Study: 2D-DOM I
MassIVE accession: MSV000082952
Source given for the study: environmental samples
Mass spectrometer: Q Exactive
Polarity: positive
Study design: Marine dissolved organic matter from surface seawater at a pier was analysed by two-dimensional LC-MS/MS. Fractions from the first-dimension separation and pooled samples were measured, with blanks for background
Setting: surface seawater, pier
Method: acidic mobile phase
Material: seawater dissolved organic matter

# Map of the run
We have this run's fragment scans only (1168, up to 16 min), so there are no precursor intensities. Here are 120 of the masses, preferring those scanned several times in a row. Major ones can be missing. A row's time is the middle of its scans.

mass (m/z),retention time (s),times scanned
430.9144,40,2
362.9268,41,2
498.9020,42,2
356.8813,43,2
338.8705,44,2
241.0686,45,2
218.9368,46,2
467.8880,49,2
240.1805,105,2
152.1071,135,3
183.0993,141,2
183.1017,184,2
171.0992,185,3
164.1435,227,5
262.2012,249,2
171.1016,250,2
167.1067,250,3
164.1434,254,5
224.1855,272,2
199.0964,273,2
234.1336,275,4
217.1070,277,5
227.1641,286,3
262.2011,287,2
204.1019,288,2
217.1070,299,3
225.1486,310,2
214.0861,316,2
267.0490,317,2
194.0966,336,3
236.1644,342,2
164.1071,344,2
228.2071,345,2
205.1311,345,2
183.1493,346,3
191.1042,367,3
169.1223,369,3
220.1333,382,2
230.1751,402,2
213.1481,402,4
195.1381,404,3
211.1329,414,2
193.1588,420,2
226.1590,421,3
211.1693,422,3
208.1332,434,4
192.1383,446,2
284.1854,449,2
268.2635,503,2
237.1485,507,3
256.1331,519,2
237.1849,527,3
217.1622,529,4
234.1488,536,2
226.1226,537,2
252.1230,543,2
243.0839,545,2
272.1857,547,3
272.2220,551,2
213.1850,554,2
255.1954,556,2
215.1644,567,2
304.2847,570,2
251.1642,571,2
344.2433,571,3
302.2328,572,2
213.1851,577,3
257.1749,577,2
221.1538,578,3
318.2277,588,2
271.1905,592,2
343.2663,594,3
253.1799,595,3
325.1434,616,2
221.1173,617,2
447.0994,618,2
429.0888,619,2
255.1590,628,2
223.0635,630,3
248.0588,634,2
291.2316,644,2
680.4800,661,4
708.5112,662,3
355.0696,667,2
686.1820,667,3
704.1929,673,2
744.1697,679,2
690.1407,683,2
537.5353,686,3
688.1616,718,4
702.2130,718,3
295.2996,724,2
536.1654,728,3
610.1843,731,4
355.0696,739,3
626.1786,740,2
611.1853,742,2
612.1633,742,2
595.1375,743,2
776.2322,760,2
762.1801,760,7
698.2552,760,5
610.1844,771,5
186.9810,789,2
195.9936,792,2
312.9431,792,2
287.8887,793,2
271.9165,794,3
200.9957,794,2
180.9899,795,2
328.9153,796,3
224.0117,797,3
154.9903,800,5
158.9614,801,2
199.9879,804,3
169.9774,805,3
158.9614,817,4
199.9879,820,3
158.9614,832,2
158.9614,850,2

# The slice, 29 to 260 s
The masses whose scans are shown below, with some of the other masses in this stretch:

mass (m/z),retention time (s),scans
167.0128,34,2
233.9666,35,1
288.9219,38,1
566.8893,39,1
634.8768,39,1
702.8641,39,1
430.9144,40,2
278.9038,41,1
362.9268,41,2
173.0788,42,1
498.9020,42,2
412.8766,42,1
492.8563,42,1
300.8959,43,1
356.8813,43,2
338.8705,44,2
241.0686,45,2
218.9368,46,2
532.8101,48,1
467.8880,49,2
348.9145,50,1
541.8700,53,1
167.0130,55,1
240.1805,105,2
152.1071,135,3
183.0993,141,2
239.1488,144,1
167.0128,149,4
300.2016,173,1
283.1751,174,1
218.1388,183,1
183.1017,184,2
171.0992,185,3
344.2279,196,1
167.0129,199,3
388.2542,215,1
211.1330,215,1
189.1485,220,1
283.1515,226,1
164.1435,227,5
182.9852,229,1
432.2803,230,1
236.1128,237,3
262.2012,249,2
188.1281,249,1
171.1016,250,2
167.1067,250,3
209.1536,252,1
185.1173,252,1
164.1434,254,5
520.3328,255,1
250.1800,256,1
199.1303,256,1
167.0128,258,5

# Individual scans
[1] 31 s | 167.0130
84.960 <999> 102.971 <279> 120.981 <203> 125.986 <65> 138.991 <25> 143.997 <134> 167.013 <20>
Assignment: Likely inorganic or metal-containing ion. Estimated probability 0.80.

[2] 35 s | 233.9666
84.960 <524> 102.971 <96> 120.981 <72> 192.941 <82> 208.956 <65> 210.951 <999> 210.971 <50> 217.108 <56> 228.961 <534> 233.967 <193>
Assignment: Likely inorganic or metal-containing ion. Estimated probability 0.80.

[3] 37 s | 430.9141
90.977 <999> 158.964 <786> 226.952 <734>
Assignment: Likely salt cluster ion. Estimated probability 0.84.

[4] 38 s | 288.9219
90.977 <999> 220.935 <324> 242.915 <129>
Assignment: Likely inorganic or metal-containing ion. Estimated probability 0.65.

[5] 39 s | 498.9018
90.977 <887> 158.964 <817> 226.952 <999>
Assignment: Likely salt cluster ion. Estimated probability 0.96.

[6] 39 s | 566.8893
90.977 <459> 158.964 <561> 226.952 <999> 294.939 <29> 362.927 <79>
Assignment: Likely salt cluster ion. Estimated probability 0.80.

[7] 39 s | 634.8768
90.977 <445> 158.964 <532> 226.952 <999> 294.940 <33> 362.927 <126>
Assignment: Likely salt cluster ion. Estimated probability 0.80.

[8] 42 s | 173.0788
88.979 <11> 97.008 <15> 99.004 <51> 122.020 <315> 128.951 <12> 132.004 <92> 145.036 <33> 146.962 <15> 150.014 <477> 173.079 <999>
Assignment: Ion formula probably C6H14NaO4+. This spectrum alone may not be enough to confirm it.

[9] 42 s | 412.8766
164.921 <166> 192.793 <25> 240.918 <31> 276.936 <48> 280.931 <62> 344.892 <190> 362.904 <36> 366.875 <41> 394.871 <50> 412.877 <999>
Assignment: Likely inorganic or metal-containing ion. Estimated probability 0.80.

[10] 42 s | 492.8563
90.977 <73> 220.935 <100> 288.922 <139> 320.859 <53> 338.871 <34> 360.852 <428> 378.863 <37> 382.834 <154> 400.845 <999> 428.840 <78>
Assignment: Likely inorganic or metal-containing ion. Estimated probability 0.80.

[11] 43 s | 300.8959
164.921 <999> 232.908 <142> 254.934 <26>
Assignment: Likely inorganic or metal-containing ion. Estimated probability 0.80.

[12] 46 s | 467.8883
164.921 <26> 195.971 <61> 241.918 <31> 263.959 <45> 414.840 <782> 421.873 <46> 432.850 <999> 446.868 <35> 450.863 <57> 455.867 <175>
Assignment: Likely inorganic or metal-containing ion. Estimated probability 0.80.

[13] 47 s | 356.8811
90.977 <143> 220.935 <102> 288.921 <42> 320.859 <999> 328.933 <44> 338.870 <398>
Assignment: Likely inorganic or metal-containing ion. Estimated probability 0.80.

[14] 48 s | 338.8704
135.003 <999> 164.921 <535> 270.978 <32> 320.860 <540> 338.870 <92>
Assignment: Likely inorganic or metal-containing ion. Estimated probability 0.80.

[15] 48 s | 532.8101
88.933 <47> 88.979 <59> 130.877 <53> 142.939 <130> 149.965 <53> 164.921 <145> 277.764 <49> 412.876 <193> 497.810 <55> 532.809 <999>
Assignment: Likely inorganic or metal-containing ion. Estimated probability 0.80.

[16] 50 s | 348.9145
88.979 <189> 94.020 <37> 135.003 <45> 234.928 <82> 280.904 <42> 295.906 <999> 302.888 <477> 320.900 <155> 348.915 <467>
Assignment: Likely inorganic or metal-containing ion. Estimated probability 0.80.

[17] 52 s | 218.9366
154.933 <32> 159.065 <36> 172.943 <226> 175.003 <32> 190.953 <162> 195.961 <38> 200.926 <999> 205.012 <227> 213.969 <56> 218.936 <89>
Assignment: Likely inorganic or metal-containing ion. Estimated probability 0.80.

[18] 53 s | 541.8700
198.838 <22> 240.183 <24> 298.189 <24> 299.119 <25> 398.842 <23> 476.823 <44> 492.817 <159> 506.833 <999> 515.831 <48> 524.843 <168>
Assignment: Likely inorganic or metal-containing ion. Estimated probability 0.80.

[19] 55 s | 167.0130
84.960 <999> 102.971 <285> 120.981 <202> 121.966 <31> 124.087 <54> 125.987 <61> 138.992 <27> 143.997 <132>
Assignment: Likely inorganic or metal-containing ion. Estimated probability 0.80.

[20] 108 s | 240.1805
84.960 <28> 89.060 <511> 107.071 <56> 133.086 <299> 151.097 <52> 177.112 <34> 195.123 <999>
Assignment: Likely 3,6,9,12-Tetraoxatetradecan-1-ol, CCOCCOCCOCCOCCO (C10H22O5, [M+NH4]+). Estimated probability 0.73. Class: Organooxygen compounds.
Possible structures for C10H22O5 [M+NH4]+ (probability):
- 0.73 3,6,9,12-Tetraoxatetradecan-1-ol, CCOCCOCCOCCOCCO
- 0.27 something else
Assigned peaks:
- 89.060 C4H9O2+
- 107.071 C4H11O3+ (*OCCOCCO)
- 151.097 C6H15O4+ (*OCCOCCOCCO)
- 195.123 C8H19O5+

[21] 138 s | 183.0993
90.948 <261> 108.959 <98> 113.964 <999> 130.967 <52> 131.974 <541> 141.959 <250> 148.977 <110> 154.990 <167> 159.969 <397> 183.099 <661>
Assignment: Likely inorganic or metal-containing ion. Estimated probability 0.80.

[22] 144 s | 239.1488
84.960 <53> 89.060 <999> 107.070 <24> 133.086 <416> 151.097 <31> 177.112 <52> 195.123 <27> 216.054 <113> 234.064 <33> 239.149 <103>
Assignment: Likely pentaethylene glycol, OCCOCCOCCOCCOCCO (C10H22O6, [M+H]+). Estimated probability 0.84. Class: Organooxygen compounds.
Possible structures for C10H22O6 [M+H]+ (probability):
- 0.84 pentaethylene glycol, OCCOCCOCCOCCOCCO
- 0.16 something else
Assigned peaks:
- 89.060 C4H9O2+ (*CCOCCO)
- 133.086 C6H13O3+ (*CCOCCOCCO)
- 177.112 C8H17O4+ (*CCOCCOCCOCCO)
- 239.149 C10H23O6+ (precursor)

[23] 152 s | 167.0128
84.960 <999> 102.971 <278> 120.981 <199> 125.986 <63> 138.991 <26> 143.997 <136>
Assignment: Likely inorganic or metal-containing ion. Estimated probability 0.80.

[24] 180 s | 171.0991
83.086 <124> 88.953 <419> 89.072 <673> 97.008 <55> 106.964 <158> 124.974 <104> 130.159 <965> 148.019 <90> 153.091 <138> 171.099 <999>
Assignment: Ion formula probably C7H16NaO3+. This ion alone may not settle the call. Some main peaks are unassigned, so the spectrum may be mixed.

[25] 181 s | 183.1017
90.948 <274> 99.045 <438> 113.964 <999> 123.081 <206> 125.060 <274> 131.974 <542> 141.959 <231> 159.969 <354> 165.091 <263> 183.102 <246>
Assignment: Ion formula probably C10H15O3+. Some main peaks are unassigned, so the spectrum may be mixed.

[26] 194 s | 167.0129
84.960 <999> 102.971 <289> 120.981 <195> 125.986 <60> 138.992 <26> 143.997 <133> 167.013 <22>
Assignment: Likely inorganic or metal-containing ion. Estimated probability 0.80.

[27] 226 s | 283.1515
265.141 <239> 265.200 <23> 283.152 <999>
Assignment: C13H24NaO5+; most likely C13H24O5 as [M+Na]+. No structure assigned. This scan alone may not settle the call. Estimated probability 0.70.
Assigned peaks:
- 265.141 C13H22NaO4+
- 283.152 C13H24NaO5+ (precursor)

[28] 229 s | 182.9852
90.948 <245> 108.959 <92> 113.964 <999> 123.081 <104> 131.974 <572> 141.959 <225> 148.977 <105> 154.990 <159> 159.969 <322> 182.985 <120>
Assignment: Likely inorganic or metal-containing ion. Estimated probability 0.80.

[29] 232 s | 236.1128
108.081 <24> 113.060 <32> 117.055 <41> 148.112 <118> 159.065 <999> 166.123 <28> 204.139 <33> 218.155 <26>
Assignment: Tentatively triacetin, CC(=O)OCC(COC(C)=O)OC(C)=O (C9H14O6, [M+NH4]+). Estimated probability 0.58.
Possible structures for C9H14O6 [M+NH4]+ (probability):
- 0.58 triacetin, CC(=O)OCC(COC(C)=O)OC(C)=O
- 0.42 something else
Assigned peaks:
- 117.055 C5H9O3+
- 159.065 C7H11O4+

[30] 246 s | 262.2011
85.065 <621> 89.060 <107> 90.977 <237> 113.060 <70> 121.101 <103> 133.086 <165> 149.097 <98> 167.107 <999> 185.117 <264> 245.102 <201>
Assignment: C13H28NO4+; most likely C13H24O4 as [M+NH4]+. No structure assigned. Estimated probability 0.84.
Assigned peaks:
- 85.065 C5H9O+
- 89.060 C4H9O2+
- 113.060 C6H9O2+
- 121.101 C9H13+
- 133.086 C6H13O3+
- 149.097 C10H13O+
- 167.107 C10H15O2+
- 185.117 C10H17O3+

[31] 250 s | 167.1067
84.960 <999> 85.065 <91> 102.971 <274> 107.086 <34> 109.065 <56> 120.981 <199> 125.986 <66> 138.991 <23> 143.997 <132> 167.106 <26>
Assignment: Ion formula probably C10H15O2+. Some main peaks are unassigned, so the spectrum may be mixed.

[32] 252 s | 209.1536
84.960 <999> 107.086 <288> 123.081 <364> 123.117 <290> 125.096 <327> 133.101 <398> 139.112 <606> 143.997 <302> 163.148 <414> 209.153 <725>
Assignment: C13H21O2+; most likely C13H20O2 as [M+H]+. No structure assigned. Estimated probability 0.85.
Possible structures for C13H20O2 [M+H]+ (probability):
- 0.17 CC(=O)C=CC12OC1(C)CCCC2(C)C
- 0.83 something else
Assigned peaks:
- 107.086 C8H11+
- 123.081 C8H11O+
- 123.117 C9H15+
- 125.096 C8H13O+
- 133.101 C10H13+
- 139.112 C9H15O+
- 163.148 C12H19+
- 209.153 C13H21O2+ (precursor)

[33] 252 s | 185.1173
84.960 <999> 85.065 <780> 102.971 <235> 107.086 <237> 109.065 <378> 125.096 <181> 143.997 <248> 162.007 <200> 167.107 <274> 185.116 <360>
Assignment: C10H17O3+; most likely C10H16O3 as [M+H]+. No structure assigned. Estimated probability 0.84.
Assigned peaks:
- 85.065 C5H9O+
- 107.086 C8H11+
- 109.065 C7H9O+
- 125.096 C8H13O+
- 167.107 C10H15O2+
- 185.116 C10H17O3+ (precursor)

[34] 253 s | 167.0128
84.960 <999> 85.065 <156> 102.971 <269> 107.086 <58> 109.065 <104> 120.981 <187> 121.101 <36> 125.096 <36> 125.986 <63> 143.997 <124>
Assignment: Likely inorganic or metal-containing ion. Estimated probability 0.80.

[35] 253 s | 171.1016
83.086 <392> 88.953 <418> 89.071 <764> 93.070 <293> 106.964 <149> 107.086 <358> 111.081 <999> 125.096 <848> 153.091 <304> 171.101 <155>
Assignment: C9H15O3+; most likely C9H14O3 as [M+H]+. No structure assigned. Estimated probability 0.87.
Assigned peaks:
- 83.086 C6H11+
- 93.070 C7H9+
- 107.086 C8H11+
- 111.081 C7H11O+
- 125.096 C8H13O+
- 153.091 C9H13O2+
- 171.101 C9H15O3+ (precursor)

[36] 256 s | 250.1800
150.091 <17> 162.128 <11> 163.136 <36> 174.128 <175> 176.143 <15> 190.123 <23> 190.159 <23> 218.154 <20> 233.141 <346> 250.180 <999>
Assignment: The ion is C15H24NO2+.

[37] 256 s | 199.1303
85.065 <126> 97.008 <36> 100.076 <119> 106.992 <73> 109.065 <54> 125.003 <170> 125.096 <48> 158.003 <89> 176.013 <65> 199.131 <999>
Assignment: Small ions: 125.096 C8H13O+.

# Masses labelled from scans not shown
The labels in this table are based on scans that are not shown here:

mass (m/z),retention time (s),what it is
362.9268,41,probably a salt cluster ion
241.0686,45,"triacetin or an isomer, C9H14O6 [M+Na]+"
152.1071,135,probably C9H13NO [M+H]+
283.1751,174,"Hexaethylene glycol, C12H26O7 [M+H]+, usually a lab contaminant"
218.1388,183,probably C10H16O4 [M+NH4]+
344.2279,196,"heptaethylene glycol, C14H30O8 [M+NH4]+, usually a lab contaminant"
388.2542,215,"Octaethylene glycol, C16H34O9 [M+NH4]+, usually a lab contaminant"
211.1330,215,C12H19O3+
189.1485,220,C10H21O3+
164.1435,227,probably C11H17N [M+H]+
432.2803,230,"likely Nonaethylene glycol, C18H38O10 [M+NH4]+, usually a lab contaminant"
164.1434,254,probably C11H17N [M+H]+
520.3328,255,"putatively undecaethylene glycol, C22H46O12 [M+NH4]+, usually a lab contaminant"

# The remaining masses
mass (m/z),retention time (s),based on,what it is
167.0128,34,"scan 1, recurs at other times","probably an inorganic or metal-containing ion (perhaps background, or a peak's tail)"
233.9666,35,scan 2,probably an inorganic or metal-containing ion
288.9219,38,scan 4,probably an inorganic or metal-containing ion
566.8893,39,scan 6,probably a salt cluster ion
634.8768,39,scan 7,probably a salt cluster ion
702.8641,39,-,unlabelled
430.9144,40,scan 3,probably a salt cluster ion
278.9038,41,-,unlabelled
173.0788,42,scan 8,tentatively C6H14NaO4+
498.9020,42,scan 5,probably a salt cluster ion
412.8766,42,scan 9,probably an inorganic or metal-containing ion
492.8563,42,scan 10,probably an inorganic or metal-containing ion
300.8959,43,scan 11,probably an inorganic or metal-containing ion
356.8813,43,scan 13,probably an inorganic or metal-containing ion
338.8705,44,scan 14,probably an inorganic or metal-containing ion
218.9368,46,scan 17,probably an inorganic or metal-containing ion
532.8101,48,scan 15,probably an inorganic or metal-containing ion
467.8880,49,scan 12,probably an inorganic or metal-containing ion
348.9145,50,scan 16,probably an inorganic or metal-containing ion
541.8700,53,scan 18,probably an inorganic or metal-containing ion
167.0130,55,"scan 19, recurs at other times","probably an inorganic or metal-containing ion (perhaps background, or a peak's tail)"
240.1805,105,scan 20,"likely 3,6,9,12-Tetraoxatetradecan-1-ol, C10H22O5 [M+NH4]+, usually a lab contaminant"
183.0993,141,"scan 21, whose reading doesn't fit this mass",unlabelled
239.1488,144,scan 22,"likely pentaethylene glycol, C10H22O6 [M+H]+, usually a lab contaminant"
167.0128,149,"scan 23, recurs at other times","probably an inorganic or metal-containing ion (perhaps background, or a peak's tail)"
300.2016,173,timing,"probably [M+NH4]+ of the molecule that gives 283.1751 (Hexaethylene glycol), usually a lab contaminant"
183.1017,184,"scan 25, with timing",probably [M+H-H2O]+ of the molecule that gives 218.1388 (C10H16O4)
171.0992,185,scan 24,tentatively C7H16NaO3+ (the spectrum may be mixed)
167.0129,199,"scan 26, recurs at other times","probably an inorganic or metal-containing ion (perhaps background, or a peak's tail)"
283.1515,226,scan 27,probably C13H24O5 [M+Na]+
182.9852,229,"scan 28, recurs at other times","probably an inorganic or metal-containing ion (perhaps background, or a peak's tail)"
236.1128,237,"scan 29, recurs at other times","tentatively triacetin, C9H14O6 [M+NH4]+ (perhaps background, or a peak's tail)"
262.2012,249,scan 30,probably C13H24O4 [M+NH4]+
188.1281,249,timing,probably [M+NH4]+ of the molecule that gives 171.1016 (C9H14O3)
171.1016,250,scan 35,probably C9H14O3 [M+H]+
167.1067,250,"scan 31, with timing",probably [M+H-H2O]+ of the molecule that gives 185.1173 (C10H16O3)
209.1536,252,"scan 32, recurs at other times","probably C13H20O2 [M+H]+ (perhaps background, or a peak's tail)"
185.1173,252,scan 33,probably C10H16O3 [M+H]+
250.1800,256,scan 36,probably C15H24NO2+
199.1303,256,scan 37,unlabelled
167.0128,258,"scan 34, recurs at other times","probably an inorganic or metal-containing ion (perhaps background, or a peak's tail)"

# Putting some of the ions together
- At 174 s, 2 masses probably come from one molecule, Hexaethylene glycol (C12H26O7), usually a lab contaminant: 283.1751 [M+H]+ and 300.2016 [M+NH4]+.
- At 183 s, 2 masses probably come from one molecule, C10H16O4: 218.1388 [M+NH4]+ and 183.1017 [M+H-H2O]+.
- At 250 s, 2 masses probably come from one molecule, C9H14O3: 171.1016 [M+H]+ and 188.1281 [M+NH4]+.
- At 252 s, 2 masses probably come from one molecule, C10H16O3: 185.1173 [M+H]+ and 167.1067 [M+H-H2O]+.